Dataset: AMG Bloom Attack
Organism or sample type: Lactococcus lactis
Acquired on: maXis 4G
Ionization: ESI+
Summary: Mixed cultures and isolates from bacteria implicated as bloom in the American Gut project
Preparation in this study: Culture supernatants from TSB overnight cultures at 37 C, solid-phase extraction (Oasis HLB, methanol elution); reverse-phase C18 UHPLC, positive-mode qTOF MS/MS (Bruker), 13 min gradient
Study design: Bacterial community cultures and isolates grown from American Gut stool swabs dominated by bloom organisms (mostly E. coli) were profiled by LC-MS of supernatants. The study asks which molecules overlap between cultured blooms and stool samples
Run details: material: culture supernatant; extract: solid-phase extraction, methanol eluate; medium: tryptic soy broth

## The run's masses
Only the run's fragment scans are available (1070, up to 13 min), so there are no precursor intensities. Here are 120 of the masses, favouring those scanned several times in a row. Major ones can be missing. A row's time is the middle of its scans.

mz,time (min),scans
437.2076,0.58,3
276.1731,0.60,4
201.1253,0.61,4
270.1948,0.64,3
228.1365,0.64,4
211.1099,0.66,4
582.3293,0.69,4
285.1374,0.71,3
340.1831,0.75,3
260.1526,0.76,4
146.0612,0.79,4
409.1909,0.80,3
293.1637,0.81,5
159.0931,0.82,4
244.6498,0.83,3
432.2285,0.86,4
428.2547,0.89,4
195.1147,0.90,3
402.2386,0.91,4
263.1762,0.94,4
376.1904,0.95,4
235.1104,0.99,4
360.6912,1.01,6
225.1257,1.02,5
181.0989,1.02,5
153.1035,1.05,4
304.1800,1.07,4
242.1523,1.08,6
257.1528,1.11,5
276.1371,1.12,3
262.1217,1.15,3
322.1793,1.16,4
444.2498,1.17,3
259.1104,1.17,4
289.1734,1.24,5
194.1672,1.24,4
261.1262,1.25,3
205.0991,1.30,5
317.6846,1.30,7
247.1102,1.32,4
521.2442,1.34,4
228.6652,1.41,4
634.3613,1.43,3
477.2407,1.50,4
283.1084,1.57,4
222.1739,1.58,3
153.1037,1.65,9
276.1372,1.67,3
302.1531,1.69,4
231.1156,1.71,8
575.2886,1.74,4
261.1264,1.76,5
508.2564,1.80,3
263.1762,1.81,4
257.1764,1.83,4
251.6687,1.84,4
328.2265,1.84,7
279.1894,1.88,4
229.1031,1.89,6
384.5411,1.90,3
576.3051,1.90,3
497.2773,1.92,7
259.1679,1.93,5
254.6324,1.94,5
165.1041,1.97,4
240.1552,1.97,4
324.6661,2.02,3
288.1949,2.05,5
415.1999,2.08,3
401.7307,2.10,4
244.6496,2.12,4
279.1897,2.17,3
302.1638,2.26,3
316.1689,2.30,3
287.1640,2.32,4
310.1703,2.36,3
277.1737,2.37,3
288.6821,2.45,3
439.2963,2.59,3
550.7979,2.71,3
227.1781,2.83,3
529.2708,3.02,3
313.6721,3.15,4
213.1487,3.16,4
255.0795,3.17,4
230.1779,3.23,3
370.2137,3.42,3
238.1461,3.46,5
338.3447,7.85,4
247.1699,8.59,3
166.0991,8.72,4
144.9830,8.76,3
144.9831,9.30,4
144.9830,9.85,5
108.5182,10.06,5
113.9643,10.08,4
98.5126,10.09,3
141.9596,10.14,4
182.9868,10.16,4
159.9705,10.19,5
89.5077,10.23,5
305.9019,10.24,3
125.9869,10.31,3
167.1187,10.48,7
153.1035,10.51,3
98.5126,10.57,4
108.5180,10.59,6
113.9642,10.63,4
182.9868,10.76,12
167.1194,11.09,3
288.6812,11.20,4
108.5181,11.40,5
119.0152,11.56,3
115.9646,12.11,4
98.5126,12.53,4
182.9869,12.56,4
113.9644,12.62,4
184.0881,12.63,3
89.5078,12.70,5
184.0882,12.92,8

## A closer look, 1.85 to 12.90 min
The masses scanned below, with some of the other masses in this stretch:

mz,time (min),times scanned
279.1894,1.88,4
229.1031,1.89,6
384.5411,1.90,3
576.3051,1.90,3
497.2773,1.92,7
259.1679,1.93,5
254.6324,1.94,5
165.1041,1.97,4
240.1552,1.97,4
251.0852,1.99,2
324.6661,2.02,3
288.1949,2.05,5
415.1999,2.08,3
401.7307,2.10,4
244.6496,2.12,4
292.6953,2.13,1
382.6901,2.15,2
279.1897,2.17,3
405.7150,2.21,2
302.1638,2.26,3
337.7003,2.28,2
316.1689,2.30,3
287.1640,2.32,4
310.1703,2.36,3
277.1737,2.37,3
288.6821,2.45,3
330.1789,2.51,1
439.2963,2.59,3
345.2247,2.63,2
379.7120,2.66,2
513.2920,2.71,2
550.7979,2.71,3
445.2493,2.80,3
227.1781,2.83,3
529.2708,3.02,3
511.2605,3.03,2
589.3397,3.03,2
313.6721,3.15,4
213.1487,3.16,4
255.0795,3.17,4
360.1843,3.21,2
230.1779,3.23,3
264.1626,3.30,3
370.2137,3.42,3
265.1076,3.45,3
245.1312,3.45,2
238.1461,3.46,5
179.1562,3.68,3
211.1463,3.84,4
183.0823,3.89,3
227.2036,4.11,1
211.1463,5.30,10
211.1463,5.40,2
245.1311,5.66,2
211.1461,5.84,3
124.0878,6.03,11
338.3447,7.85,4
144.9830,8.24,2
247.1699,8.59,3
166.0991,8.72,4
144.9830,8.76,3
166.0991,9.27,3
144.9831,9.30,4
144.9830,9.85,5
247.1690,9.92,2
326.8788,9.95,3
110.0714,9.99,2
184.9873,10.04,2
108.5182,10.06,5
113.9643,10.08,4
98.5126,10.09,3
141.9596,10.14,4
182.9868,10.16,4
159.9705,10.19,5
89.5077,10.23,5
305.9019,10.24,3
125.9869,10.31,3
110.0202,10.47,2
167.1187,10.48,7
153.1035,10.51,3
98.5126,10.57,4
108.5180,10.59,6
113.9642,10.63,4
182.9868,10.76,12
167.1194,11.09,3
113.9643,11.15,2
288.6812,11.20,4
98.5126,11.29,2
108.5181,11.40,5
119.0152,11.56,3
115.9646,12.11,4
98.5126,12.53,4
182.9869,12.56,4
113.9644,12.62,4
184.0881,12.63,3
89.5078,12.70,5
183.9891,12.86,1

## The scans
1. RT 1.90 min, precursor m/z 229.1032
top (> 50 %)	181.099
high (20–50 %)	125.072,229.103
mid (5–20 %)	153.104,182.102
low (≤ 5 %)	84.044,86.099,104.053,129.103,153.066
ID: Best ion formula, uncertain: C10H17N2O2S+.

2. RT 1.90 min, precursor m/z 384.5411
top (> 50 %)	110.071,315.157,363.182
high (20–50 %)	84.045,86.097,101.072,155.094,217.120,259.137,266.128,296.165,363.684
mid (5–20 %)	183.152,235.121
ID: By mass alone: 101.072 C4H9N2O+, 86.097 C5H12N+, 84.045 C4H6NO+.

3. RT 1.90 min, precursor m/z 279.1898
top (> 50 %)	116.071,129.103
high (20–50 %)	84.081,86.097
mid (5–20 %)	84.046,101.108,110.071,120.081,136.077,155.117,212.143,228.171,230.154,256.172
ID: By mass alone: 129.103 C6H13N2O+, 116.071 C5H10NO2+, 101.108 C5H13N2+, 86.097 C5H12N+, 84.081 C5H10N+.

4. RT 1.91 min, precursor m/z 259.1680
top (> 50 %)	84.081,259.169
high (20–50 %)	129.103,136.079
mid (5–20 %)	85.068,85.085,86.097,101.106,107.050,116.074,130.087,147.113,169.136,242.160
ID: By mass alone: 129.103 C6H13N2O+, 101.106 C5H13N2+, 86.097 C5H12N+, 84.081 C5H10N+.

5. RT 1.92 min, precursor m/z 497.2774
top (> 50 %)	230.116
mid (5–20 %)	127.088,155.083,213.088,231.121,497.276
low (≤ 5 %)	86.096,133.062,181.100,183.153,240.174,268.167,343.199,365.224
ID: [M+H]+ of C22H36N6O7; a weak lead is CCC(C)C(NC(=O)C1CCCN1C(=O)CN)C(=O)N1CCCC1C(=O)NC(CC(N)=O)C(=O)O or something close to it. Class: Polypeptides.
Fragment ions:
- m/z 230.116 C14H16NO2+
- m/z 240.174 C17H22N+
- m/z 497.276 C22H37N6O7+ precursor

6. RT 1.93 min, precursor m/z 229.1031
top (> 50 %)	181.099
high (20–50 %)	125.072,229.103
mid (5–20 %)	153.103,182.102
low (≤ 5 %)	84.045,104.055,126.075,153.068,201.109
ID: Best ion formula, uncertain: C10H17N2O2S+.

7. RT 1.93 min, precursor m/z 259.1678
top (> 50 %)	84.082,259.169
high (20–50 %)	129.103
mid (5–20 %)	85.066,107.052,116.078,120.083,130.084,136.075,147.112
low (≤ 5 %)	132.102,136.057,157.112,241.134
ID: Ranked ion formulas (unconfirmed): C12H23N2O4+ 0.13. By mass alone: 129.103 C6H13N2O+, 85.066 C5H9O+, 84.082 C5H10N+.

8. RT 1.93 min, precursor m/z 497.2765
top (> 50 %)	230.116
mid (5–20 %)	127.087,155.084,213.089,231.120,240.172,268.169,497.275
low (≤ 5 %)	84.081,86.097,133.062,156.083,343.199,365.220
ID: [M+H]+ of C22H36N6O7; a weak lead is CCC(C)C(NC(=O)C1CCCN1C(=O)CN)C(=O)N1CCCC1C(=O)NC(CC(N)=O)C(=O)O or something close to it.
Fragment ions:
- m/z 86.097 C5H12N+
- m/z 127.087 C6H11N2O+
- m/z 155.084 C12H11+
- m/z 230.116 C14H16NO2+
- m/z 268.169 C18H22NO+
- m/z 497.275 C22H37N6O7+ precursor

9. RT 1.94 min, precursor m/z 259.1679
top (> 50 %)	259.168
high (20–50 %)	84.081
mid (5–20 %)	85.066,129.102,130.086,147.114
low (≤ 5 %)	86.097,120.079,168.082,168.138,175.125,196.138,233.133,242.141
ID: Ranked ion formulas (unconfirmed): C12H23N2O4+ 0.35. Precursor loses NH3 to 242.141. By mass alone: 86.097 C5H12N+, 85.066 C5H9O+, 84.081 C5H10N+.

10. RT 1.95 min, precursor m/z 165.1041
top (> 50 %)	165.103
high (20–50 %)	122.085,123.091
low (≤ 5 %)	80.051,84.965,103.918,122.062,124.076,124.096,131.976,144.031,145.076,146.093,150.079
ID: Likely formula C9H12N2O ([M+H]+, ion C9H13N2O+). A better scan would help confirm this.
Fragment ions:
- m/z 80.051 C5H6N+ (C4H7NO lost)
- m/z 123.091 C7H11N2+ (C2H2O lost)
- m/z 124.076 C7H10NO+ (C2H3N lost)
- m/z 165.103 C9H13N2O+ precursor

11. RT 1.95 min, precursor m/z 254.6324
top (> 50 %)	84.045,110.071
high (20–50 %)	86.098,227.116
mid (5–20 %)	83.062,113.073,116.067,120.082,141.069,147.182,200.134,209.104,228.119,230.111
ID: Not annotated.

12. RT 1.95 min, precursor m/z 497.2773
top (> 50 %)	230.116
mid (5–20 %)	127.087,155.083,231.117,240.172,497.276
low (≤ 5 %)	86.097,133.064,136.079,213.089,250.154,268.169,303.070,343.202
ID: [M+H]+ of C22H36N6O7; a weak lead is CCC(C)C(NC(=O)C1CCCN1C(=O)CN)C(=O)N1CCCC1C(=O)NC(CC(N)=O)C(=O)O or something close to it.
Fragment ions:
- m/z 86.097 C5H12N+
- m/z 127.087 C6H11N2O+
- m/z 230.116 C14H16NO2+
- m/z 268.169 C18H22NO+
- m/z 497.276 C22H37N6O7+ precursor

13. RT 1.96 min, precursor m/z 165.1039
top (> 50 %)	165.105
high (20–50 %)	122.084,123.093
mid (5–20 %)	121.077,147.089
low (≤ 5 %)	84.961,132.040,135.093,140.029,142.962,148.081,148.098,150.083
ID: Ranked ion formulas (unconfirmed): C9H13N2O+ 0.69. If right, neutral C9H12N2O, [M+H]+. Under C9H13N2O+: fragment formulas: 135.093 C8H11N2+, 123.093 C7H11N2+, 121.077 C7H9N2+. Precursor loses CH2O to 135.093, C2H2O to 123.093.

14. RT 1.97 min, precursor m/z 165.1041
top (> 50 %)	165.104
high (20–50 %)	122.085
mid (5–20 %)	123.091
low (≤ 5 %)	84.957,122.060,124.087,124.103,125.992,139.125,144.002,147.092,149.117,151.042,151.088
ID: Likely formula C9H12N2O ([M+H]+, ion C9H13N2O+). A better scan would help confirm this.
Fragment ions:
- m/z 122.060 C7H8NO+ (C2H5N lost)
- m/z 123.091 C7H11N2+ (C2H2O lost)
- m/z 147.092 C9H11N2+ (H2O lost)
- m/z 165.104 C9H13N2O+ precursor

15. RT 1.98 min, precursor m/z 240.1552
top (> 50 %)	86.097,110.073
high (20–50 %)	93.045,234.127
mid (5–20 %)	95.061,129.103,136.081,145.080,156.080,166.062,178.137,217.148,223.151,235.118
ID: By mass alone: 95.061 C5H7N2+, 86.097 C5H12N+.

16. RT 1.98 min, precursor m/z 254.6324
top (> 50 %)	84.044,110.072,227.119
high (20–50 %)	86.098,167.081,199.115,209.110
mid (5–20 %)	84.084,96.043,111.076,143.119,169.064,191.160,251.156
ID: No annotation.

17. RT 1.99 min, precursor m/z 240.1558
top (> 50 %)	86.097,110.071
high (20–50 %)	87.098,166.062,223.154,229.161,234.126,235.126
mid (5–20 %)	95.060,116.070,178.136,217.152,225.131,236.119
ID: By mass alone: 116.070 C5H10NO2+, 86.097 C5H12N+.

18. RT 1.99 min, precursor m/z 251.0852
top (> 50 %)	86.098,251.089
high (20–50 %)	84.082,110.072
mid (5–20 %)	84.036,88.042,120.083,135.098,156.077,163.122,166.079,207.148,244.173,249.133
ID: By mass alone: 86.098 C5H12N+, 84.082 C5H10N+.

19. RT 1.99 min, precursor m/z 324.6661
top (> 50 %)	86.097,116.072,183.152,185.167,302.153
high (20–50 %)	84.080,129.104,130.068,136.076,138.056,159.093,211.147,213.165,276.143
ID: By mass alone: 116.072 C5H10NO2+, 86.097 C5H12N+, 84.080 C5H10N+.

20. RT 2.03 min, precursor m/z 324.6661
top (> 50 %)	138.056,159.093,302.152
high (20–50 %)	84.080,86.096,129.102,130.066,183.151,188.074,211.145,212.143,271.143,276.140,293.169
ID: By mass alone: 86.096 C5H12N+, 84.080 C5H10N+.

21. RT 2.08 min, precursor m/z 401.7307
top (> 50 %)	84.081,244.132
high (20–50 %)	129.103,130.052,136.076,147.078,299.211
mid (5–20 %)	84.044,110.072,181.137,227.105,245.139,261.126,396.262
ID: By mass alone: 129.103 C6H13N2O+, 84.081 C5H10N+.

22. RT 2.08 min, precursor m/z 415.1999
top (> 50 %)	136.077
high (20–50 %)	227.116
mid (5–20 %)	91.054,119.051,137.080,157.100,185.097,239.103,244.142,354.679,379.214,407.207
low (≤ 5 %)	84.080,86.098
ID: Ranked ion formulas (unconfirmed): C19H32N2O6P+ 0.14. By mass alone: 91.054 C7H7+.

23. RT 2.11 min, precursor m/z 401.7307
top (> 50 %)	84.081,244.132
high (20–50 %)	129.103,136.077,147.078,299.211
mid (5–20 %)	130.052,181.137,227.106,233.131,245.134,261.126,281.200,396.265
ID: By mass alone: 84.081 C5H10N+.

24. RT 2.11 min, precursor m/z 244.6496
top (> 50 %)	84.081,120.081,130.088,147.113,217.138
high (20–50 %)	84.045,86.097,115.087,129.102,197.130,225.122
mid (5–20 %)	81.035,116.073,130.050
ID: Unknown.

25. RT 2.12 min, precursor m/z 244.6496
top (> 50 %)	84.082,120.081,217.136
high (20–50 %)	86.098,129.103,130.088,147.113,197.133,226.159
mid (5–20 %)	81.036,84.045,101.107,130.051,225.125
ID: Not annotated.

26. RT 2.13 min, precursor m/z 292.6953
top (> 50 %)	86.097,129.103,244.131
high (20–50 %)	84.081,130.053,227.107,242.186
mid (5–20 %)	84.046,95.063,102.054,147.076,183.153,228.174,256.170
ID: By mass alone: 86.097 C5H12N+, 84.081 C5H10N+, 84.046 C4H6NO+.

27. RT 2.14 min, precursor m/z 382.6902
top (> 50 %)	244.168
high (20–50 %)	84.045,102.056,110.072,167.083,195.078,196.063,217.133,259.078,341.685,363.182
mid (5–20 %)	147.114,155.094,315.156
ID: By mass alone: 102.056 C4H8NO2+, 84.045 C4H6NO+.

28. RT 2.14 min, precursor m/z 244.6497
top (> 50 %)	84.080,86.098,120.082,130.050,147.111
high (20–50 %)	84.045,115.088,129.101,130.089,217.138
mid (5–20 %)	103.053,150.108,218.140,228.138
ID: Not annotated.

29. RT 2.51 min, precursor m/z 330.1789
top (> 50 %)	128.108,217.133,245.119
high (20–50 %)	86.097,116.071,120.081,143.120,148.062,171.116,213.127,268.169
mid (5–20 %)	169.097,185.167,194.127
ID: By mass alone: 116.071 C5H10NO2+, 86.097 C5H12N+.

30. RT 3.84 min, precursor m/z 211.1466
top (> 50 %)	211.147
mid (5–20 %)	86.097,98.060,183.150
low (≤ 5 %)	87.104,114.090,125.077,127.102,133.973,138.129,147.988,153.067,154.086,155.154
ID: Precursor loses CO to 183.150. By mass alone: 138.129 C9H16N+.

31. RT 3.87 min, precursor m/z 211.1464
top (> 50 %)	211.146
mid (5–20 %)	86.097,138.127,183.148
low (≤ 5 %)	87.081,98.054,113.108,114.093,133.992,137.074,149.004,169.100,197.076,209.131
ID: Ion formula C11H19N2O2+; adduct and structure open. A better scan would help confirm this.

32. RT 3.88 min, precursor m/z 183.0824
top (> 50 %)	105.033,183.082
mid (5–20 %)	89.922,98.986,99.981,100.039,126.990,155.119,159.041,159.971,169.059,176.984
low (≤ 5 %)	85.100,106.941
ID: Likely Benzophenone, O=C(c1ccccc1)c1ccccc1 (C13H10O, [M+H]+). A better scan would help confirm this.
Fragment ions:
- m/z 105.033 C7H5O+ benzoyl
- m/z 183.082 C13H11O+ precursor
Chance of each structure for C13H10O [M+H]+:
- 0.83 Benzophenone, O=C(c1ccccc1)c1ccccc1
- 0.17 other

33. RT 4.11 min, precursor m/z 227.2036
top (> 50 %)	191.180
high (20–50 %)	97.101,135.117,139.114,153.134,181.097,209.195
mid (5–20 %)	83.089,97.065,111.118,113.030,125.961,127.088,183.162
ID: By mass alone: 111.118 C8H15+.

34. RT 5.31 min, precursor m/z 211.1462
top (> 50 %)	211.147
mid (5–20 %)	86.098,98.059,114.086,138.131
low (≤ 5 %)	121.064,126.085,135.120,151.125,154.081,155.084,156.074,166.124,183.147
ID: Precursor loses CH3NO to 166.124, C4H8 to 155.084, C2H4O2 to 151.125. By mass alone: 166.124 C10H16NO+, 86.098 C5H12N+.

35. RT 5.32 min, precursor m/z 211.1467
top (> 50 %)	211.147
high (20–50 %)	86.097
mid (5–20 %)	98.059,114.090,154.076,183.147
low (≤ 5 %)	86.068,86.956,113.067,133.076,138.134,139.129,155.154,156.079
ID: Unassigned.

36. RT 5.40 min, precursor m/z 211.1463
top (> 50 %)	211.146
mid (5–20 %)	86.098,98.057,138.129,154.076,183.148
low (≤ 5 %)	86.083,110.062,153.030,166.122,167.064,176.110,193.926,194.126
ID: Precursor loses H2O + NH3 to 176.110. By mass alone: 138.129 C9H16N+.

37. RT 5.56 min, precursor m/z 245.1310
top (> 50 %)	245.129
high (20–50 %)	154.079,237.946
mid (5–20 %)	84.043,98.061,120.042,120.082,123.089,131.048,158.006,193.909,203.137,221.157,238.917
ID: Best ion formula, uncertain: C14H17N2O2+. A better scan would help confirm this. Much of the strong signal is not assigned to this ion.

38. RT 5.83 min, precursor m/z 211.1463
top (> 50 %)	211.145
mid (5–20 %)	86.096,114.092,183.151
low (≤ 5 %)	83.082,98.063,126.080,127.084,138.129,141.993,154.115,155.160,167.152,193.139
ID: [M+H]+ of C11H18N2O2; a weak lead is Cyclo(proline-leucine), CC(C)CC1NC(=O)C2CCCN2C1=O or something close to it.
Fragment ions:
- m/z 86.096 C5H12N+
- m/z 114.092 C6H12NO+ (C5H7NO lost)
- m/z 138.129 C9H16N+ (C2H3NO2 lost)
- m/z 167.152 C10H19N2+ (CO2 lost)
- m/z 211.145 C11H19N2O2+ precursor
Chance of each structure for C11H18N2O2 [M+H]+:
- 0.43 Cyclo(proline-leucine), CC(C)CC1NC(=O)C2CCCN2C1=O
- 0.04 CCCCC1NC(=O)C2CCCN2C1=O
- 0.53 other

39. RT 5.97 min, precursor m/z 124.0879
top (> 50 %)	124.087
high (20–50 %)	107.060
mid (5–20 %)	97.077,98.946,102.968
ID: Likely formula C6H9N3 ([M+H]+, ion C6H10N3+).
Fragment ions:
- m/z 97.077 C5H9N2+ (HCN lost)
- m/z 107.060 C6H7N2+ (NH3 lost)
- m/z 124.087 C6H10N3+ precursor
Chance of each structure for C6H9N3 [M+H]+:
- 0.38 benzene-1,3,5-triamine, Nc1cc(N)cc(N)c1
- 0.04 benzene-1,2,4-triamine, Nc1ccc(N)c(N)c1
- 0.58 other

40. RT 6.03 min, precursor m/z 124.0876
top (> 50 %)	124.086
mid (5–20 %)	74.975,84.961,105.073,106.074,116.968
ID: Ion formula C6H10N3+; adduct and structure open. A better scan would help confirm this.

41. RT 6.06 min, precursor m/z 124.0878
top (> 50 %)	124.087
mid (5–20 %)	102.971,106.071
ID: Ion formula C6H10N3+; adduct and structure open. A better scan would help confirm this.

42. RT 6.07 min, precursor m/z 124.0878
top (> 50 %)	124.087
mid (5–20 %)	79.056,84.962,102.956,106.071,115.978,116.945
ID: Ion formula C6H10N3+; adduct and structure open. A better scan would help confirm this.

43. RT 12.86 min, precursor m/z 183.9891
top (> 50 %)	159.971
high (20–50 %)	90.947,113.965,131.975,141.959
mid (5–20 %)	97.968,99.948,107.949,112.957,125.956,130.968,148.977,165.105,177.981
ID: Likely inorganic or metal-containing ion.

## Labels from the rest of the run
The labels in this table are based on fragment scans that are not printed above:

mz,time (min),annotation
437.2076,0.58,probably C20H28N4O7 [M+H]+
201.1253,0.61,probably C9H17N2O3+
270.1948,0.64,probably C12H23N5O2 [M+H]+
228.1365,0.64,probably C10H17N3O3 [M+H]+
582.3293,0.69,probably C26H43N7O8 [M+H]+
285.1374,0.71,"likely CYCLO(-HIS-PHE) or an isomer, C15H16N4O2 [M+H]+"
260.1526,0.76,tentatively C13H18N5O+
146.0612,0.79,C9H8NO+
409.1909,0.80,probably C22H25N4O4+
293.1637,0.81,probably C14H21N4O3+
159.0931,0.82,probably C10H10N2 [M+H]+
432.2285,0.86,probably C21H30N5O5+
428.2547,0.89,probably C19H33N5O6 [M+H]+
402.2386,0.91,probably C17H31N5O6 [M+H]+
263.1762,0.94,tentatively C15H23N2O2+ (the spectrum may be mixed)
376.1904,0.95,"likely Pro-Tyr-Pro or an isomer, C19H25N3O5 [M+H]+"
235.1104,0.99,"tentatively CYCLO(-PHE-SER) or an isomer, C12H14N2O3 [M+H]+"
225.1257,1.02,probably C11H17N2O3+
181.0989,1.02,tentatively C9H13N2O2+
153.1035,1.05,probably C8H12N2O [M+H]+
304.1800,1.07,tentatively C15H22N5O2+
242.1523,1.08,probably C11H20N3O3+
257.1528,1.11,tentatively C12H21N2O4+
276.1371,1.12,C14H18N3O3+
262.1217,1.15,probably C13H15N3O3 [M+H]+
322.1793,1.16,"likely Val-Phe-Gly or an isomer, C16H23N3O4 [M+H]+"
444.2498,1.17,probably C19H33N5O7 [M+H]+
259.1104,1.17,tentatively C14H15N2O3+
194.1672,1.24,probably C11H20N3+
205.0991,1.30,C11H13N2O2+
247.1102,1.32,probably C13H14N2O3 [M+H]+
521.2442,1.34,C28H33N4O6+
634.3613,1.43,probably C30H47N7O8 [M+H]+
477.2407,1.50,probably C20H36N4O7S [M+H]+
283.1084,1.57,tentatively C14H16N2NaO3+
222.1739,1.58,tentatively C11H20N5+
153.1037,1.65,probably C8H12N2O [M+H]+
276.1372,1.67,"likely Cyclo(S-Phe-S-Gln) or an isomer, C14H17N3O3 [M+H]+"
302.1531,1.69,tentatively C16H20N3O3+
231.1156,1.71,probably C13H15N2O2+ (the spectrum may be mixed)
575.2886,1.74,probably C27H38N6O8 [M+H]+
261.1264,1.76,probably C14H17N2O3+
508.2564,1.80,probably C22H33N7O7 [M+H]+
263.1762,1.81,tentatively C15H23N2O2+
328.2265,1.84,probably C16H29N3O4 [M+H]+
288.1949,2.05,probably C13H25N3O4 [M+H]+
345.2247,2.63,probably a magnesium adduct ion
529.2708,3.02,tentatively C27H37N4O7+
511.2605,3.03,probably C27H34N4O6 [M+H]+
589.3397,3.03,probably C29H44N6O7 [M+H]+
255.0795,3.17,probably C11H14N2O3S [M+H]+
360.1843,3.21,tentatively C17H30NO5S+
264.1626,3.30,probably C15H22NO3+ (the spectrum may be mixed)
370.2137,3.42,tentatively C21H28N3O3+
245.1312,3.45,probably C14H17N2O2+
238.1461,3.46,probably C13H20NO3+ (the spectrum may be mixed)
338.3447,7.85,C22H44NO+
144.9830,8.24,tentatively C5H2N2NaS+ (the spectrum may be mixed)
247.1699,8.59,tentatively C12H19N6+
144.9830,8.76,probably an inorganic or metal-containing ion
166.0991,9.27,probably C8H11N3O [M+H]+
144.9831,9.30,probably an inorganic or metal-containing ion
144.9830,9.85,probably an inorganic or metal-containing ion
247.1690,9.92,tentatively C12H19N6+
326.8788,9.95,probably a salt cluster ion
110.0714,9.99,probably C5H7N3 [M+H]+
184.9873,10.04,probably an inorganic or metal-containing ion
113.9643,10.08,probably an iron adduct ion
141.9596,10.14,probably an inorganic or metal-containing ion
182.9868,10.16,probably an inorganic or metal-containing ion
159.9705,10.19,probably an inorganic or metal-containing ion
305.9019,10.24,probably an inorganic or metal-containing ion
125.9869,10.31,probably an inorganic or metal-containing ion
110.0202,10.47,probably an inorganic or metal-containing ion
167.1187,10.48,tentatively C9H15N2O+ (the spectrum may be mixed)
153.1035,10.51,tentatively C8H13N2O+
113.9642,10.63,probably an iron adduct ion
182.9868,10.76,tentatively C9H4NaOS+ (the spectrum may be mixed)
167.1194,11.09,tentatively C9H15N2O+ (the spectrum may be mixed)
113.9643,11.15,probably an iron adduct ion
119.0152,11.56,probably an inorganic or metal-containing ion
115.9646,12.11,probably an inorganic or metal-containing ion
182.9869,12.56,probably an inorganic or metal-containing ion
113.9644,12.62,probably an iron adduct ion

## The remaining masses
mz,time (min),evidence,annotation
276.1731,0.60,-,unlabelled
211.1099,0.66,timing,probably [M+H-NH3]+ of the molecule that gives 228.1365 (C10H17N3O3)
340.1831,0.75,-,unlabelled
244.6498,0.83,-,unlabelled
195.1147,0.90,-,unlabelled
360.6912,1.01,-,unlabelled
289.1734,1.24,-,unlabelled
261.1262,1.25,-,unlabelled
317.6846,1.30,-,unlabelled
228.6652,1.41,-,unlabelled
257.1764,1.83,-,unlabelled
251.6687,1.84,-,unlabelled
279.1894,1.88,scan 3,unlabelled
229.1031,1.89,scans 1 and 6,tentatively C10H17N2O2S+
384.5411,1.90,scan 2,unlabelled
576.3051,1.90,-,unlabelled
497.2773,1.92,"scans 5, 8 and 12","tentatively CCC(C)C(NC(=O)C1CCCN1C(=O)CN)C(=O)N1CCCC1C(=O)NC(CC(N)=O)C(=O)O or an isomer, C22H36N6O7 [M+H]+"
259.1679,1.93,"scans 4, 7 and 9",unlabelled
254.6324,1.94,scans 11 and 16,unlabelled
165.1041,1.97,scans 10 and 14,probably C9H12N2O [M+H]+
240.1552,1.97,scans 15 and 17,unlabelled
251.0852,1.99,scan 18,unlabelled
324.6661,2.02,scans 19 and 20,unlabelled
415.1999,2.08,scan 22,unlabelled
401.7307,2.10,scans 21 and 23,unlabelled
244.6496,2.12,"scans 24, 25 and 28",unlabelled
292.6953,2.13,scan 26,unlabelled
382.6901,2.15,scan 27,unlabelled
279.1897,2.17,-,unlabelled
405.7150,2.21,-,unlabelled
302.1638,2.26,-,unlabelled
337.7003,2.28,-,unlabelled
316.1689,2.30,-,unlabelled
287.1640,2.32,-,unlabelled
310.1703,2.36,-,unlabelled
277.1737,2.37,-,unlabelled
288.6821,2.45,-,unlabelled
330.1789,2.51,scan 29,unlabelled
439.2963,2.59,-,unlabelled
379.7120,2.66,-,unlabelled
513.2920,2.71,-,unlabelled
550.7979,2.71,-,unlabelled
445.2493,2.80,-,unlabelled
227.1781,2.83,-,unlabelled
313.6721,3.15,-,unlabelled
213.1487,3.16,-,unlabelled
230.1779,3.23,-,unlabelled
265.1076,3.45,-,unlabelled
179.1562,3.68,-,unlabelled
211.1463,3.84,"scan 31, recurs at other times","probably C11H19N2O2+ (perhaps background, or a peak's tail)"
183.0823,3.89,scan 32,"likely Benzophenone, C13H10O [M+H]+, usually a lab contaminant"
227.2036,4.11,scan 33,unlabelled
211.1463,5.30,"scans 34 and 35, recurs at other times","unlabelled (perhaps background, or a peak's tail)"
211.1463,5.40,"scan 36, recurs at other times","unlabelled (perhaps background, or a peak's tail)"
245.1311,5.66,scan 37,tentatively C14H17N2O2+ (the spectrum may be mixed)
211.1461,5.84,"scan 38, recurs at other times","tentatively Cyclo(proline-leucine) or an isomer, C11H18N2O2 [M+H]+ (perhaps background, or a peak's tail)"
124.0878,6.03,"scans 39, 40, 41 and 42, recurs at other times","probably C6H9N3 [M+H]+ (perhaps background, or a peak's tail)"
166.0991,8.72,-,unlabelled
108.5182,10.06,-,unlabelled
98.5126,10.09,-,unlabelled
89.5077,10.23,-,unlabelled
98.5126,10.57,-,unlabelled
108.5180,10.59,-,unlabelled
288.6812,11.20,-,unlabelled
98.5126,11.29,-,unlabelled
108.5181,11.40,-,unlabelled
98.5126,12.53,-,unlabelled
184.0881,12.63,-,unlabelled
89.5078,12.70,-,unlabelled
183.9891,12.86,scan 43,probably an inorganic or metal-containing ion
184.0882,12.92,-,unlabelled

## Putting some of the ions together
- At 0.64 min, 2 masses probably come from one molecule, C10H17N3O3: 228.1365 [M+H]+ and 211.1099 [M+H-NH3]+.